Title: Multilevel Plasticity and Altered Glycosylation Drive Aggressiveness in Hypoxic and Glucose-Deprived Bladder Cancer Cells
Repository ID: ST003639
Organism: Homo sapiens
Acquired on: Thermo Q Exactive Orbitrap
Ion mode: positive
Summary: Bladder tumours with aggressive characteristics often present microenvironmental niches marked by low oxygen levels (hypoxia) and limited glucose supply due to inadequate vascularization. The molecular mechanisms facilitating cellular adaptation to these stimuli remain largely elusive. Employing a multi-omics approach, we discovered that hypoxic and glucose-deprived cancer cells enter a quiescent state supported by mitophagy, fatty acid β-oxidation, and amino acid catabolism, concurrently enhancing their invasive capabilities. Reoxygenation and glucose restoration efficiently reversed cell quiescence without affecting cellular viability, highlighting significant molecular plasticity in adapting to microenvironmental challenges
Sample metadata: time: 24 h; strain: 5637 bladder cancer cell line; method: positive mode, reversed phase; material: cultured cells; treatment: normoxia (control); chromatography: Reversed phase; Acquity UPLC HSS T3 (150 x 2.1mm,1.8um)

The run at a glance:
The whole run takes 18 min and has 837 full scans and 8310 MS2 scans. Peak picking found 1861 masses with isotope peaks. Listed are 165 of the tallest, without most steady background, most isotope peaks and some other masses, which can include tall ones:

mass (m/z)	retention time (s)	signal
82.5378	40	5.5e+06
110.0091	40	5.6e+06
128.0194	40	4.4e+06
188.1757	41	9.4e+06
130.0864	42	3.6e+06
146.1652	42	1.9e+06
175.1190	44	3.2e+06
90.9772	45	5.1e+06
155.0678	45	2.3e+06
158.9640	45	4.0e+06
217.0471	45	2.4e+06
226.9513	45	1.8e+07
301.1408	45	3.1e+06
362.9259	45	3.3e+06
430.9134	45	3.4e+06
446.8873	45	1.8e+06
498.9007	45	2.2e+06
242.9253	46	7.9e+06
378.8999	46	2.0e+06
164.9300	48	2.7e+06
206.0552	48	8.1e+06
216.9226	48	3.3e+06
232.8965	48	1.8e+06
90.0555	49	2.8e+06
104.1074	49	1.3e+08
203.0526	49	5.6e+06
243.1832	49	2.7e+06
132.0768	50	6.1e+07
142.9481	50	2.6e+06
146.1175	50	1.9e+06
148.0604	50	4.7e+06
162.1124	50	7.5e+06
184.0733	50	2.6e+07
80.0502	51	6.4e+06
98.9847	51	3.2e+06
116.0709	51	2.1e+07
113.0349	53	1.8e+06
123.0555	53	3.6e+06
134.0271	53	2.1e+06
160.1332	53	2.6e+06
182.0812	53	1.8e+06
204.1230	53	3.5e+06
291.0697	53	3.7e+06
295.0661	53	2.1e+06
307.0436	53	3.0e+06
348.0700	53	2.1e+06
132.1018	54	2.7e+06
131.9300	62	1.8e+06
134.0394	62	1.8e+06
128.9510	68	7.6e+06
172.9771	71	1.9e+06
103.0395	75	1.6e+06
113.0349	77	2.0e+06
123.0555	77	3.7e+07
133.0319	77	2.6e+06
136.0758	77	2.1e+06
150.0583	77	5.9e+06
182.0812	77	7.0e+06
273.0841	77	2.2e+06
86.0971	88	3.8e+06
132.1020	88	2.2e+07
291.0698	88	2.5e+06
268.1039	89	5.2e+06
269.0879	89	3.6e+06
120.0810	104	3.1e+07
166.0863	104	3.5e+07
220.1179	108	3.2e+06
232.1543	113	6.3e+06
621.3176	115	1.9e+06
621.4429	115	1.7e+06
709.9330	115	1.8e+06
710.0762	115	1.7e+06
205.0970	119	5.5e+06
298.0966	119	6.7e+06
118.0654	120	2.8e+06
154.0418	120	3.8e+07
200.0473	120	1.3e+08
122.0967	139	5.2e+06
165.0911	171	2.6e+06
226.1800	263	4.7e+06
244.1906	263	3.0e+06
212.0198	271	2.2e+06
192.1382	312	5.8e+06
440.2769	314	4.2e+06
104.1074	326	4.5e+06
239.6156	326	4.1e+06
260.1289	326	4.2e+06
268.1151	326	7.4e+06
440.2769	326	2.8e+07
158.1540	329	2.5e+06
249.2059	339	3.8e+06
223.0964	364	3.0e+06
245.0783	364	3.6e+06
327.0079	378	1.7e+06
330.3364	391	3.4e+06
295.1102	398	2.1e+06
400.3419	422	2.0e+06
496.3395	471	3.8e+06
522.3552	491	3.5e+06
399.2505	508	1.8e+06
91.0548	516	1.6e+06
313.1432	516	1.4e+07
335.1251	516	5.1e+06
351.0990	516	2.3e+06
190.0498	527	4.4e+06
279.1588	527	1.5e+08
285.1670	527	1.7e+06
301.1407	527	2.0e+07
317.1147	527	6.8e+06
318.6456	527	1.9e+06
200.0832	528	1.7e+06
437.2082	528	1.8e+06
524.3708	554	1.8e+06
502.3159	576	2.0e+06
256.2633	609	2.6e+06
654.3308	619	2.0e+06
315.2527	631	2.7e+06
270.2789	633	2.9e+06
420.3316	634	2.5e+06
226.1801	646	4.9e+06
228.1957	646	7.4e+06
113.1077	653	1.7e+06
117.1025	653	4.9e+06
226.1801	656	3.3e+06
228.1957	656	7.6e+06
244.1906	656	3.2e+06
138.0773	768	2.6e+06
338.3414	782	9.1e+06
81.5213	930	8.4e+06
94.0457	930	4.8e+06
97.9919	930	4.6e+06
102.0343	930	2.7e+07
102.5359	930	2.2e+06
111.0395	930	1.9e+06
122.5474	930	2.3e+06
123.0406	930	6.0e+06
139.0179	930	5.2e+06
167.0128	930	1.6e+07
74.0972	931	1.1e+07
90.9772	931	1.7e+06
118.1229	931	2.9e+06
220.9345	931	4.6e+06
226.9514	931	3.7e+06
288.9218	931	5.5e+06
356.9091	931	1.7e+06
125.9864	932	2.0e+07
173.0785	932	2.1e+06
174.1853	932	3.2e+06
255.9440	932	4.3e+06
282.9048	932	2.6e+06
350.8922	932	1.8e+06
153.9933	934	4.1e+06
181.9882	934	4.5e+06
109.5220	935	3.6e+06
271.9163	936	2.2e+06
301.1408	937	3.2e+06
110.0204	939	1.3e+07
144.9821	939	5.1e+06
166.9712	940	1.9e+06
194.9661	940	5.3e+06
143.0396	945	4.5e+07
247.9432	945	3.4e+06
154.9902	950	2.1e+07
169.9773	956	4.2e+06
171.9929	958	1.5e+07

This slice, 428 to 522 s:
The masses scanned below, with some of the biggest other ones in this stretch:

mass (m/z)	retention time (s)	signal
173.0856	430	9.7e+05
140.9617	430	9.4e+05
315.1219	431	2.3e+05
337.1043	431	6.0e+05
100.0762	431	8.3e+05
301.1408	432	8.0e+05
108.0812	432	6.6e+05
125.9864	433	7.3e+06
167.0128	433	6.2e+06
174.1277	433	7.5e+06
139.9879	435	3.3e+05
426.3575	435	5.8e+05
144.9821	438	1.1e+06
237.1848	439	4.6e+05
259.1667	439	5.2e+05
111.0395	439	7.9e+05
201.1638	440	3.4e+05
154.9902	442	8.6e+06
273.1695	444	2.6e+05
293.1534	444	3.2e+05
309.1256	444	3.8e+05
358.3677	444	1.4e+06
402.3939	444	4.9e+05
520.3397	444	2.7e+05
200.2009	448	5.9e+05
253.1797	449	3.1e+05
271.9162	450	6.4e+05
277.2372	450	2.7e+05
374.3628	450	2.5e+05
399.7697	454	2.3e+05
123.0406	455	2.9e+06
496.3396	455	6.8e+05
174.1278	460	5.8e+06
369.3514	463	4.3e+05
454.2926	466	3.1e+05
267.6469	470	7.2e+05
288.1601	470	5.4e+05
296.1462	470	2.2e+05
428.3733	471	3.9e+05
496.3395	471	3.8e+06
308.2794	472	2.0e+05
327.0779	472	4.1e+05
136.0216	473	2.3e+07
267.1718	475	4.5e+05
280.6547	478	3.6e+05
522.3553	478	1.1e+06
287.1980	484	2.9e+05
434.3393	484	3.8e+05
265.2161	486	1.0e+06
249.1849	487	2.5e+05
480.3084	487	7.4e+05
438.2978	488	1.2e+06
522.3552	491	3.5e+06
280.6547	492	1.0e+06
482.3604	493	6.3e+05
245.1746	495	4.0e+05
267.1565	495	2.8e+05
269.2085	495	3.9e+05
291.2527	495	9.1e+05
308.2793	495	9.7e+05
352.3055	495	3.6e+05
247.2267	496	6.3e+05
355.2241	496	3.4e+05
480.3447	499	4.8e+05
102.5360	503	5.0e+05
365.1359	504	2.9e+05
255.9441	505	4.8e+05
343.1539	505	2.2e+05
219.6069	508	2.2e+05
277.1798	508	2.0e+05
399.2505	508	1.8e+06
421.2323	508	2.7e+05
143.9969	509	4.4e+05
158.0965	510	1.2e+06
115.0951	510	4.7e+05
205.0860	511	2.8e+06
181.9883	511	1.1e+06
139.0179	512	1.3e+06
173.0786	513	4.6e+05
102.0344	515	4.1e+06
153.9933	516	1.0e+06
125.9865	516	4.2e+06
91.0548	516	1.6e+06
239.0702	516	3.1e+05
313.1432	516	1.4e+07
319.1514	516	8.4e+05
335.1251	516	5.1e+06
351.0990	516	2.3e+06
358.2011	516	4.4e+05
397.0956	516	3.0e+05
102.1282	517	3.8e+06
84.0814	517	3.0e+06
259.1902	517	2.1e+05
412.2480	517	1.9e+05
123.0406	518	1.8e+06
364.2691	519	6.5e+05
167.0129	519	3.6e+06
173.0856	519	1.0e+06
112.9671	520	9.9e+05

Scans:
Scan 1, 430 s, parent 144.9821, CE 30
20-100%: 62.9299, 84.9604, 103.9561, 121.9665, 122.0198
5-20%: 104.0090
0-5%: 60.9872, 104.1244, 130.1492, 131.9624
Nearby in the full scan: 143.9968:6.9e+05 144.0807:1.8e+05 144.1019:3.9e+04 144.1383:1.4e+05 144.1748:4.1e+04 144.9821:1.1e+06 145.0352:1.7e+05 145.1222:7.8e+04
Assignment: Reads as inorganic or metal-containing ion.

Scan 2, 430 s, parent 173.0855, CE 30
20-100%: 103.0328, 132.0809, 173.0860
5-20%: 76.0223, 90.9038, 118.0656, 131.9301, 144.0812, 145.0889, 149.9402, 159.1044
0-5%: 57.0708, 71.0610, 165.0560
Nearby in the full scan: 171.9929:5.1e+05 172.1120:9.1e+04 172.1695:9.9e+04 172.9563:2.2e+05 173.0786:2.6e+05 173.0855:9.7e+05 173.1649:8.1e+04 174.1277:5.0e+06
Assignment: Ion formula probably C6H13N4S+.

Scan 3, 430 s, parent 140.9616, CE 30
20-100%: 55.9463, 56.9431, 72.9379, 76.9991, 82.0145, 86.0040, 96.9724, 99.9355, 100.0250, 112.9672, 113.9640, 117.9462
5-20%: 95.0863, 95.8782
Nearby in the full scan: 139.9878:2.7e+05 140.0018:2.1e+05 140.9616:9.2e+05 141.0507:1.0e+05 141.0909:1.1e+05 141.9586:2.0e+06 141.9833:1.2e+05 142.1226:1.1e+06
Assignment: Reads as inorganic or metal-containing ion.

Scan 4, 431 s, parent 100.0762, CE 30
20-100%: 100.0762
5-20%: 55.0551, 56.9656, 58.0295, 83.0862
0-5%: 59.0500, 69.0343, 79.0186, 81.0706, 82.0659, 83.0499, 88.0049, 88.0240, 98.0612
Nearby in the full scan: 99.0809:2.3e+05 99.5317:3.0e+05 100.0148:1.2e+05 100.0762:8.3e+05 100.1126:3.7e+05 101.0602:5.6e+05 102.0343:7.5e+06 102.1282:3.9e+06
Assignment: Ion formula probably C5H10NO+. The spectrum may be mixed.

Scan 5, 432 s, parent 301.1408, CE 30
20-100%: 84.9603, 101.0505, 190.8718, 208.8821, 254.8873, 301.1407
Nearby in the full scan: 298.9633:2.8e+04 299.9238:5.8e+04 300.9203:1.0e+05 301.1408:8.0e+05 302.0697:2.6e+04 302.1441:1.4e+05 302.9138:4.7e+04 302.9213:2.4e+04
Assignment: Ion formula C16H22NaO4+; adduct and structure open. This ion alone may not settle the call. Much of the strong signal is not assigned to this ion.

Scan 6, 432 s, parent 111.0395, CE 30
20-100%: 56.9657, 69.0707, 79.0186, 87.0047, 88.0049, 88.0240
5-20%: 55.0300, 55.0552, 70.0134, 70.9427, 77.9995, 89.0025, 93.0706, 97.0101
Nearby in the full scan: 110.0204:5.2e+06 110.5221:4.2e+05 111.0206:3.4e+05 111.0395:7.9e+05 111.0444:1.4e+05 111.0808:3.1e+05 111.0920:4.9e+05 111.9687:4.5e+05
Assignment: No formula scored well. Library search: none. The spectrum may be mixed.

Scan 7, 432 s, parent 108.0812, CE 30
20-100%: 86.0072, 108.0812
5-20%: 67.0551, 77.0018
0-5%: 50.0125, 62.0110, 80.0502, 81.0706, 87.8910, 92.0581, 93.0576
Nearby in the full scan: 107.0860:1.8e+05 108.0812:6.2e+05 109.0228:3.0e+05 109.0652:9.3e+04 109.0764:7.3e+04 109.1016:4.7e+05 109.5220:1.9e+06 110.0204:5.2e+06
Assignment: Ion formula probably C7H10N+. The call may need more than this one scan.

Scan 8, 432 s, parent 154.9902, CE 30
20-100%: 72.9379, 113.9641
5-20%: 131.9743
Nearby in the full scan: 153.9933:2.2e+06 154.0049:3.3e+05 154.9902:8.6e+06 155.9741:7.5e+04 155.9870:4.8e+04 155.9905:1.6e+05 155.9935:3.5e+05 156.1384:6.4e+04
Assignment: Reads as inorganic or metal-containing ion.

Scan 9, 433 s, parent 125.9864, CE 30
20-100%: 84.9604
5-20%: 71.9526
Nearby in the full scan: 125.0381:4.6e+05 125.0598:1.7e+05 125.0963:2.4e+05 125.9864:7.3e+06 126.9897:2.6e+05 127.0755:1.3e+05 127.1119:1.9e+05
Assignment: Reads as inorganic or metal-containing ion.

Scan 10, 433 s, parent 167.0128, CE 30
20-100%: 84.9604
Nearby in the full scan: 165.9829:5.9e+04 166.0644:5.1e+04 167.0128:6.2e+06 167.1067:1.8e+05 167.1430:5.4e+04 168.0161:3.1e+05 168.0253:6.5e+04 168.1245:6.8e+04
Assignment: Reads as inorganic or metal-containing ion.

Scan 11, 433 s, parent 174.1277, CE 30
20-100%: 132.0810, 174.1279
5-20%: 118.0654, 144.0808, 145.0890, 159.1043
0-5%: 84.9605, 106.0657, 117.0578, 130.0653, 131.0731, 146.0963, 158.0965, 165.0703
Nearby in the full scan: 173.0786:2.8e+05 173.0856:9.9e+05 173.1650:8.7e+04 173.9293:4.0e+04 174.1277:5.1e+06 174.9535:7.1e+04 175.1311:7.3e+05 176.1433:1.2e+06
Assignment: [M+H]+ of C12H15N, probably 2,2,4-Trimethyl-1,2-dihydroquinoline, CC1=CC(C)(C)Nc2ccccc21. Class: Quinolines and derivatives.
Structure candidates for C12H15N [M+H]+, most likely first:
- 2,2,4-Trimethyl-1,2-dihydroquinoline, CC1=CC(C)(C)Nc2ccccc21 (88%)
- not listed (12%)
Peak formulas, by exact mass:
- 106.0657 = C7H8N+ (C5H8 lost)
- 118.0654 = C8H8N+ (C4H8 lost)
- 130.0653 = C9H8N+ (C3H8 lost)
- 132.0810 = C9H10N+ (C3H6 lost)
- 144.0808 = C10H10N+ (C2H6 lost)
- 145.0890 = C10H11N+•
- 146.0963 = C10H12N+ (C2H4 lost)
- 158.0965 = C11H12N+ (CH4 lost)
- 159.1043 = C11H13N+•
- 174.1279 = C12H16N+ (precursor)

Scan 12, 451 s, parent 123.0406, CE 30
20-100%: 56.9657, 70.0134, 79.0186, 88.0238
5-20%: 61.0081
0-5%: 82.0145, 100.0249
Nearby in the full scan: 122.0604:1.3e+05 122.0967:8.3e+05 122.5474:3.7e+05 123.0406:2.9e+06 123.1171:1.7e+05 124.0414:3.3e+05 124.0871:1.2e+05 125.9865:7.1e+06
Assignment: Likely magnesium adduct ion: MgC4H7N2O+.

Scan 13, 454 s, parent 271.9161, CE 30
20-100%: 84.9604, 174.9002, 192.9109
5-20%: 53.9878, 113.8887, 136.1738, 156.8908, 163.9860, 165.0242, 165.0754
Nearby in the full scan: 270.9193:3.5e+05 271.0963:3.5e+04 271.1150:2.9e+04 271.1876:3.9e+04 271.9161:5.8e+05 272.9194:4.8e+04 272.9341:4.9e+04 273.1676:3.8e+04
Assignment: Reads as inorganic or metal-containing ion.

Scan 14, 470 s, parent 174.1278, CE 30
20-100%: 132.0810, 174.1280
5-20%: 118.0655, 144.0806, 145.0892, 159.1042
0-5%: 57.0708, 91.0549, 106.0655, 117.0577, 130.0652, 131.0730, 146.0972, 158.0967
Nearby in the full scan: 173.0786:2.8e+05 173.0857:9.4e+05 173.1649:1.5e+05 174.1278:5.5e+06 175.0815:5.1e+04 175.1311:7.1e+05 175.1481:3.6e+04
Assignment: [M+H]+ of C12H15N, probably 2,2,4-Trimethyl-1,2-dihydroquinoline, CC1=CC(C)(C)Nc2ccccc21.
Structure candidates for C12H15N [M+H]+, most likely first:
- 2,2,4-Trimethyl-1,2-dihydroquinoline, CC1=CC(C)(C)Nc2ccccc21 (88%)
- not listed (12%)
Peak formulas, by exact mass:
- 106.0655 = C7H8N+ (C5H8 lost)
- 118.0655 = C8H8N+ (C4H8 lost)
- 132.0810 = C9H10N+ (C3H6 lost)
- 144.0806 = C10H10N+ (C2H6 lost)
- 145.0892 = C10H11N+•
- 158.0967 = C11H12N+ (CH4 lost)
- 159.1042 = C11H13N+•
- 174.1280 = C12H16N+ (precursor)

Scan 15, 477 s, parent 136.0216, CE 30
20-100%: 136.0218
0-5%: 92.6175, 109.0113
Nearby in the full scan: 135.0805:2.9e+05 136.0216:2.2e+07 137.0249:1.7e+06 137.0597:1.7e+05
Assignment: Ion formula probably C7H6NS+. Possibly formed in the source.
Peak formulas, by exact mass:
- 109.0113 = C6H5S+ (HCN lost)
- 136.0218 = C7H6NS+ (precursor)

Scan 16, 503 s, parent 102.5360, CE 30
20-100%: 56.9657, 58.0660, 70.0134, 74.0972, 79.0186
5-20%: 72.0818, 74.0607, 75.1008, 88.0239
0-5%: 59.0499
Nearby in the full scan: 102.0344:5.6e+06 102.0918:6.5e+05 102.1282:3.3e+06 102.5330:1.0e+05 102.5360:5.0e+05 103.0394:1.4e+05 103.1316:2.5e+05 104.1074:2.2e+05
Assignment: No formula scored well. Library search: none. The spectrum may be mixed.

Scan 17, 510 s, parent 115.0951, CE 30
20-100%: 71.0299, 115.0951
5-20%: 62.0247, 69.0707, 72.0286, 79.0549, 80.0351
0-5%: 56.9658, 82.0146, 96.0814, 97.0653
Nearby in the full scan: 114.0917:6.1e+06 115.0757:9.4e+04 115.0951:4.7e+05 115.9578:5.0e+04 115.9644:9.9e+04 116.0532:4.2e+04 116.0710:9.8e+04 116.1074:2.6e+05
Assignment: Ion formula probably C6H12NO+. The selected precursor is its M+1 isotope peak.

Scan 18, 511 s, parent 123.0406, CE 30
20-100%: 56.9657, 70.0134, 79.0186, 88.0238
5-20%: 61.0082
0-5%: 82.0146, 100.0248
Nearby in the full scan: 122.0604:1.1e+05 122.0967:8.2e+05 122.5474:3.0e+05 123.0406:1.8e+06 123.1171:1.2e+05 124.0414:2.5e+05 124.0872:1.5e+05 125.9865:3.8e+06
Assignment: Likely magnesium adduct ion: MgC4H7N2O+.

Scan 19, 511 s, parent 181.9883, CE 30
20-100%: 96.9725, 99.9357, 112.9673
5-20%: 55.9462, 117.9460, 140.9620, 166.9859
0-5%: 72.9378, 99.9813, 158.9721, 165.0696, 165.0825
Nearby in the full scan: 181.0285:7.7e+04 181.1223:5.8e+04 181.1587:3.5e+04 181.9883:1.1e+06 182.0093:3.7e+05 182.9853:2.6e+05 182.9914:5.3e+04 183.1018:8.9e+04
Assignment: Reads as inorganic or metal-containing ion.

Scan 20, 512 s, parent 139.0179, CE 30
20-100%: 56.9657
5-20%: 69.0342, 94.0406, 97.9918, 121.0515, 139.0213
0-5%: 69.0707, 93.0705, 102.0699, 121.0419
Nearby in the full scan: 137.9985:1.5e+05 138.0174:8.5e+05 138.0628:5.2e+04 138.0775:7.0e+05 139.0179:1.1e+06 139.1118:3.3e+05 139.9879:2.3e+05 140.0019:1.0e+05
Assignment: Likely calcium adduct ion: CaC4H7N2O+. This scan alone may not settle the call.

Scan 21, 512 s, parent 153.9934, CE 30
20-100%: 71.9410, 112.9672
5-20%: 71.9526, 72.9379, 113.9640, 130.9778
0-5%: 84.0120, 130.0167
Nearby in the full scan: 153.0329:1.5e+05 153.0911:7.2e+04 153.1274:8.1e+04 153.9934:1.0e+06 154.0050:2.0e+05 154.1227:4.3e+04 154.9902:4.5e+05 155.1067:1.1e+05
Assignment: Reads as inorganic or metal-containing ion.

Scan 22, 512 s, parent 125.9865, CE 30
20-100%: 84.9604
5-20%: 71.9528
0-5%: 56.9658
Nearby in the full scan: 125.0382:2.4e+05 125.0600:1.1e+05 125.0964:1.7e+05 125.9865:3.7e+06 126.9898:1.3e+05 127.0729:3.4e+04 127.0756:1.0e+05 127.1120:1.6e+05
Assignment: Reads as inorganic or metal-containing ion.

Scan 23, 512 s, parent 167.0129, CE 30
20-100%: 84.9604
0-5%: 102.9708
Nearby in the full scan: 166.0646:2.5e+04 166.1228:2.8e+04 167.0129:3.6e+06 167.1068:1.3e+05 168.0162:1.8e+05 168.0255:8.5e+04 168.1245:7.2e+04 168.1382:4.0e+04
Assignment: Reads as inorganic or metal-containing ion.

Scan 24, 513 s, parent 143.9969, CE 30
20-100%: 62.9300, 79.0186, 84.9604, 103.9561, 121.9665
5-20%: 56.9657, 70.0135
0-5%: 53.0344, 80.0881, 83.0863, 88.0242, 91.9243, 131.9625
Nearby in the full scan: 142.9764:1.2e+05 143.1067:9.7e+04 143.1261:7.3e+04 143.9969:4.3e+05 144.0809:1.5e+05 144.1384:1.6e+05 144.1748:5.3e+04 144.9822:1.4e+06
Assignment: Reads as inorganic or metal-containing ion.

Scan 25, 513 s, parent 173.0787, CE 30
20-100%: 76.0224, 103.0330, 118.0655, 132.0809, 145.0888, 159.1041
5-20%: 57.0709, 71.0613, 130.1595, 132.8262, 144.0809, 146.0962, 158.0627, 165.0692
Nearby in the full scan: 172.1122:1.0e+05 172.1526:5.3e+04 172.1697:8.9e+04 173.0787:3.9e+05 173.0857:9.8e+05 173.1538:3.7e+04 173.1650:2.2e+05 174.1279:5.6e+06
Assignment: No formula scored well. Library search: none. The spectrum may be mixed.

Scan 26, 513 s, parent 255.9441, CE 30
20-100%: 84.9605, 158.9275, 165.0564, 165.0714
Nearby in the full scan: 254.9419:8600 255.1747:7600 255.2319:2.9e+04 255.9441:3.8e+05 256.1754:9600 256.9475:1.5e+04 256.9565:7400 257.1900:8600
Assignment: Reads as inorganic or metal-containing ion. This scan alone may not settle the call.

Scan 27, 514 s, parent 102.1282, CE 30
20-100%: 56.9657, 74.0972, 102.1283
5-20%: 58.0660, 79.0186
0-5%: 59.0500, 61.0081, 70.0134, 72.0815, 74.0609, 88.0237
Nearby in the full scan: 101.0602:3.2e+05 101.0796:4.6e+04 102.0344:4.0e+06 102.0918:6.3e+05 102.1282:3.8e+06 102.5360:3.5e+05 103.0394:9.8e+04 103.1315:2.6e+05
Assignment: Losses from the precursor: C2H4 to 74.0972. By mass alone: 74.0972 C4H12N+, 72.0815 C4H10N+, 58.0660 C3H8N+. No formula scored well. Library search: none. The spectrum may be mixed.

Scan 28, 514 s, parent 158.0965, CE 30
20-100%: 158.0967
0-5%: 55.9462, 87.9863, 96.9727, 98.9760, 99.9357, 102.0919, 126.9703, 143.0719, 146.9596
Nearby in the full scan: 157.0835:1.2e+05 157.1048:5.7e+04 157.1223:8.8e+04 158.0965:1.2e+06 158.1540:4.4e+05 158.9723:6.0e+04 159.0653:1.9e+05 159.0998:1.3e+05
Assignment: Ion formula probably C11H12N+. This scan alone may not settle the call.

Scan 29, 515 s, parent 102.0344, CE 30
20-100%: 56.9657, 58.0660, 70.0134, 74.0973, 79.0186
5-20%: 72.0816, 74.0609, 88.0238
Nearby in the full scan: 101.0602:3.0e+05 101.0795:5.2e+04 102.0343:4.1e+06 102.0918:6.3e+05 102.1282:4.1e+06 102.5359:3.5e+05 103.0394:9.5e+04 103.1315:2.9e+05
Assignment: No formula scored well. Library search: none. The spectrum may be mixed.

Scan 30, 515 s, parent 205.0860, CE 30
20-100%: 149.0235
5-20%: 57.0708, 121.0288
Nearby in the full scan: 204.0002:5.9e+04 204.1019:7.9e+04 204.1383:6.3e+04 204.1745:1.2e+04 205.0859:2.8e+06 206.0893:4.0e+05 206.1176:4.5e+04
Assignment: Likely Monobutyl phthalate, CCCCOC(=O)c1ccccc1C(=O)O or a close isomer (C12H14O4, [M+H-H2O]+). Class: Benzene and substituted derivatives.
Structure candidates for C12H14O4 [M+H-H2O]+, most likely first:
- Monobutyl phthalate, CCCCOC(=O)c1ccccc1C(=O)O (48%)
- not listed (52%)
Peak formulas, by exact mass:
- 57.0708 = C4H9+
- 121.0288 = C7H5O2+ (C5H8O lost)
- 149.0235 = C8H5O3+ (C4H8 lost)

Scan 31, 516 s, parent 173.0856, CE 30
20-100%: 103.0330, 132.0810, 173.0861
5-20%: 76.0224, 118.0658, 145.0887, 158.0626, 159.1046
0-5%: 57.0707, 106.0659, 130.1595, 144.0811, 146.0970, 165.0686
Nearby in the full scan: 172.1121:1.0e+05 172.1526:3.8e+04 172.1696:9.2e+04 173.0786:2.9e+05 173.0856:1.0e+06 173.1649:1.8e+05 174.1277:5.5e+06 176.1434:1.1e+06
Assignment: Ion formula probably C6H13N4S+.

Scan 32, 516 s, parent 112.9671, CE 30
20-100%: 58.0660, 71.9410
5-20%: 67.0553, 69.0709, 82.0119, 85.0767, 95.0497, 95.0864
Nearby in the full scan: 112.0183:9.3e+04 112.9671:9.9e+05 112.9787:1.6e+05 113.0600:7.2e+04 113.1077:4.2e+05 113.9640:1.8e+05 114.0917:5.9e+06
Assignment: No formula scored well. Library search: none.

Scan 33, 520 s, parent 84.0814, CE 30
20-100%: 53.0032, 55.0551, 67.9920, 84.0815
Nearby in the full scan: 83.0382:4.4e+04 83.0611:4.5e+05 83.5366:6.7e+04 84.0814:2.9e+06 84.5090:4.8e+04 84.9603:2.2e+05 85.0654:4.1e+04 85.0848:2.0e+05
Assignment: Ion formula probably C5H10N+.

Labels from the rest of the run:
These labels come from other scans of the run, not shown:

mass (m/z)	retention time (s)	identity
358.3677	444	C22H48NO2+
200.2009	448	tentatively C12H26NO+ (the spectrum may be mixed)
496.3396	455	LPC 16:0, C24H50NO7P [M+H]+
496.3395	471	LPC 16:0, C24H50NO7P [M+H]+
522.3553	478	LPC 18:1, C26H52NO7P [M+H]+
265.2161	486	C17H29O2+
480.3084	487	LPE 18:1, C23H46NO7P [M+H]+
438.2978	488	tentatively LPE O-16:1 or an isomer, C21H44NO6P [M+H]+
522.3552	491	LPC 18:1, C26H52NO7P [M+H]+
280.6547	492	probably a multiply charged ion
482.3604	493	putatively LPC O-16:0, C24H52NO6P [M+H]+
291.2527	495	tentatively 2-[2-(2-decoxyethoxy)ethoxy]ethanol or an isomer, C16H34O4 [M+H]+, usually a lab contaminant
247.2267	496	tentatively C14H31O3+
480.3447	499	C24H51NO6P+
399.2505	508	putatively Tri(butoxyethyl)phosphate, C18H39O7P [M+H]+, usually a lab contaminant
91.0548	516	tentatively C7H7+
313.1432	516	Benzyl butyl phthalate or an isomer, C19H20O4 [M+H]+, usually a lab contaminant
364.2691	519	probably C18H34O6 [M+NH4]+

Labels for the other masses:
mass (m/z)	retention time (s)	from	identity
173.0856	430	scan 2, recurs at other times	tentatively C6H13N4S+ (perhaps background, or a peak's tail)
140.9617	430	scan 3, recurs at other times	probably an inorganic or metal-containing ion (perhaps background, or a peak's tail)
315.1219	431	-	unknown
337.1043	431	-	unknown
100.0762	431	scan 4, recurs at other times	tentatively C5H10NO+ (the spectrum may be mixed) (perhaps background, or a peak's tail)
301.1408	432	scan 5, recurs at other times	probably C16H22NaO4+ (the spectrum may be mixed) (perhaps background, or a peak's tail)
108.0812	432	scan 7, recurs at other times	tentatively C7H10N+ (perhaps background, or a peak's tail)
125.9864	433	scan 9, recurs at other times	probably an inorganic or metal-containing ion (perhaps background, or a peak's tail)
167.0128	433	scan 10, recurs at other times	probably an inorganic or metal-containing ion (perhaps background, or a peak's tail)
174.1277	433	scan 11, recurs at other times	likely 2,2,4-Trimethyl-1,2-dihydroquinoline, C12H15N [M+H]+, usually a lab contaminant (perhaps background, or a peak's tail)
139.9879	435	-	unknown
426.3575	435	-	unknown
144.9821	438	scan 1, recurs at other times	probably an inorganic or metal-containing ion (perhaps background, or a peak's tail)
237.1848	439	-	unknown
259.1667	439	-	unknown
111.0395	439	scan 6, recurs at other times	unknown (perhaps background, or a peak's tail)
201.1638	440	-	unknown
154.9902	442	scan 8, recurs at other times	probably an inorganic or metal-containing ion (perhaps background, or a peak's tail)
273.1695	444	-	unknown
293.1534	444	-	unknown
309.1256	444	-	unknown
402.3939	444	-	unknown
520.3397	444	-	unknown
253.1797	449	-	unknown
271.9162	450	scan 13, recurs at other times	probably an inorganic or metal-containing ion (perhaps background, or a peak's tail)
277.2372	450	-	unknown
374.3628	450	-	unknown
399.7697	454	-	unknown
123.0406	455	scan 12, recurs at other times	probably a magnesium adduct ion (perhaps background, or a peak's tail)
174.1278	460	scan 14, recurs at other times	likely 2,2,4-Trimethyl-1,2-dihydroquinoline, C12H15N [M+H]+, usually a lab contaminant (perhaps background, or a peak's tail)
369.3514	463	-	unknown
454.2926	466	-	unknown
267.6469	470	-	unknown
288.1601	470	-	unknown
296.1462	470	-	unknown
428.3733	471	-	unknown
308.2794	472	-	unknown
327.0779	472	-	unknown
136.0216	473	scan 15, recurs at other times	tentatively C7H6NS+ (perhaps background, or a peak's tail)
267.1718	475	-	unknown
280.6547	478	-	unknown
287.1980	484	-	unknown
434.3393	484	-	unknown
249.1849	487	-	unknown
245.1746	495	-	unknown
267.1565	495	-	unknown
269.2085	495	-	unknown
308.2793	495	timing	probably [M+NH4]+ of the molecule that gives 291.2527 (tentatively 2-[2-(2-decoxyethoxy)ethoxy]ethanol or an isomer), usually a lab contaminant
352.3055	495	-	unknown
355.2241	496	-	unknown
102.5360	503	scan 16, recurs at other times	unknown (perhaps background, or a peak's tail)
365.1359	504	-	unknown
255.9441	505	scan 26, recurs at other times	probably an inorganic or metal-containing ion (perhaps background, or a peak's tail)
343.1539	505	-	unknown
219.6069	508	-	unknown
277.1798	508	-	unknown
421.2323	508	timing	probably [M+Na]+ of the molecule that gives 399.2505 (putatively Tri(butoxyethyl)phosphate), usually a lab contaminant
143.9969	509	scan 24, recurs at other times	probably an inorganic or metal-containing ion (perhaps background, or a peak's tail)
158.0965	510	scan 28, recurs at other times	tentatively C11H12N+ (perhaps background, or a peak's tail)
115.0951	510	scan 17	perhaps an isotope peak of C6H12NO+
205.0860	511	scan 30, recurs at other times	likely Monobutyl phthalate or an isomer, C12H14O4 [M+H-H2O]+, usually a lab contaminant (perhaps background, or a peak's tail)
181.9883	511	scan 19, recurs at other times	probably an inorganic or metal-containing ion (perhaps background, or a peak's tail)
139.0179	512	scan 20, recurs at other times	probably a calcium adduct ion (perhaps background, or a peak's tail)
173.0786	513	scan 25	unknown
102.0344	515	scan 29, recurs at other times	unknown (perhaps background, or a peak's tail)
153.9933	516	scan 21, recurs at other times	probably an inorganic or metal-containing ion (perhaps background, or a peak's tail)
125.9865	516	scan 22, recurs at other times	probably an inorganic or metal-containing ion (perhaps background, or a peak's tail)
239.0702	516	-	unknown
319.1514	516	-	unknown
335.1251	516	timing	probably [M+Na]+ of the molecule that gives 313.1432 (Benzyl butyl phthalate or an isomer), usually a lab contaminant
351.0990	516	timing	probably [M+K]+ of the molecule that gives 313.1432 (Benzyl butyl phthalate or an isomer), usually a lab contaminant
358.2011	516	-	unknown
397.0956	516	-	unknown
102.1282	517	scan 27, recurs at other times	unknown (perhaps background, or a peak's tail)
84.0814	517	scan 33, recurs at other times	tentatively C5H10N+ (perhaps background, or a peak's tail)
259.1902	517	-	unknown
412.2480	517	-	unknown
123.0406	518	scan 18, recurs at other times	probably a magnesium adduct ion (perhaps background, or a peak's tail)
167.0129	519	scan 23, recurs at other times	probably an inorganic or metal-containing ion (perhaps background, or a peak's tail)
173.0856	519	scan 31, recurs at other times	tentatively C6H13N4S+ (perhaps background, or a peak's tail)
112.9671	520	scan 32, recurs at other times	unknown (perhaps background, or a peak's tail)

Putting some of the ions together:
- At 495 s, 2 masses probably come from one molecule, tentatively 2-[2-(2-decoxyethoxy)ethoxy]ethanol or an isomer (C16H34O4), usually a lab contaminant: 291.2527 [M+H]+ and 308.2793 [M+NH4]+.
- At 508 s, 2 masses probably come from one molecule, putatively Tri(butoxyethyl)phosphate (C18H39O7P), usually a lab contaminant: 399.2505 [M+H]+ and 421.2323 [M+Na]+.
- At 516 s, 3 masses probably come from one molecule, Benzyl butyl phthalate or an isomer (C19H20O4), usually a lab contaminant: 313.1432 [M+H]+, 335.1251 [M+Na]+ and 351.0990 [M+K]+.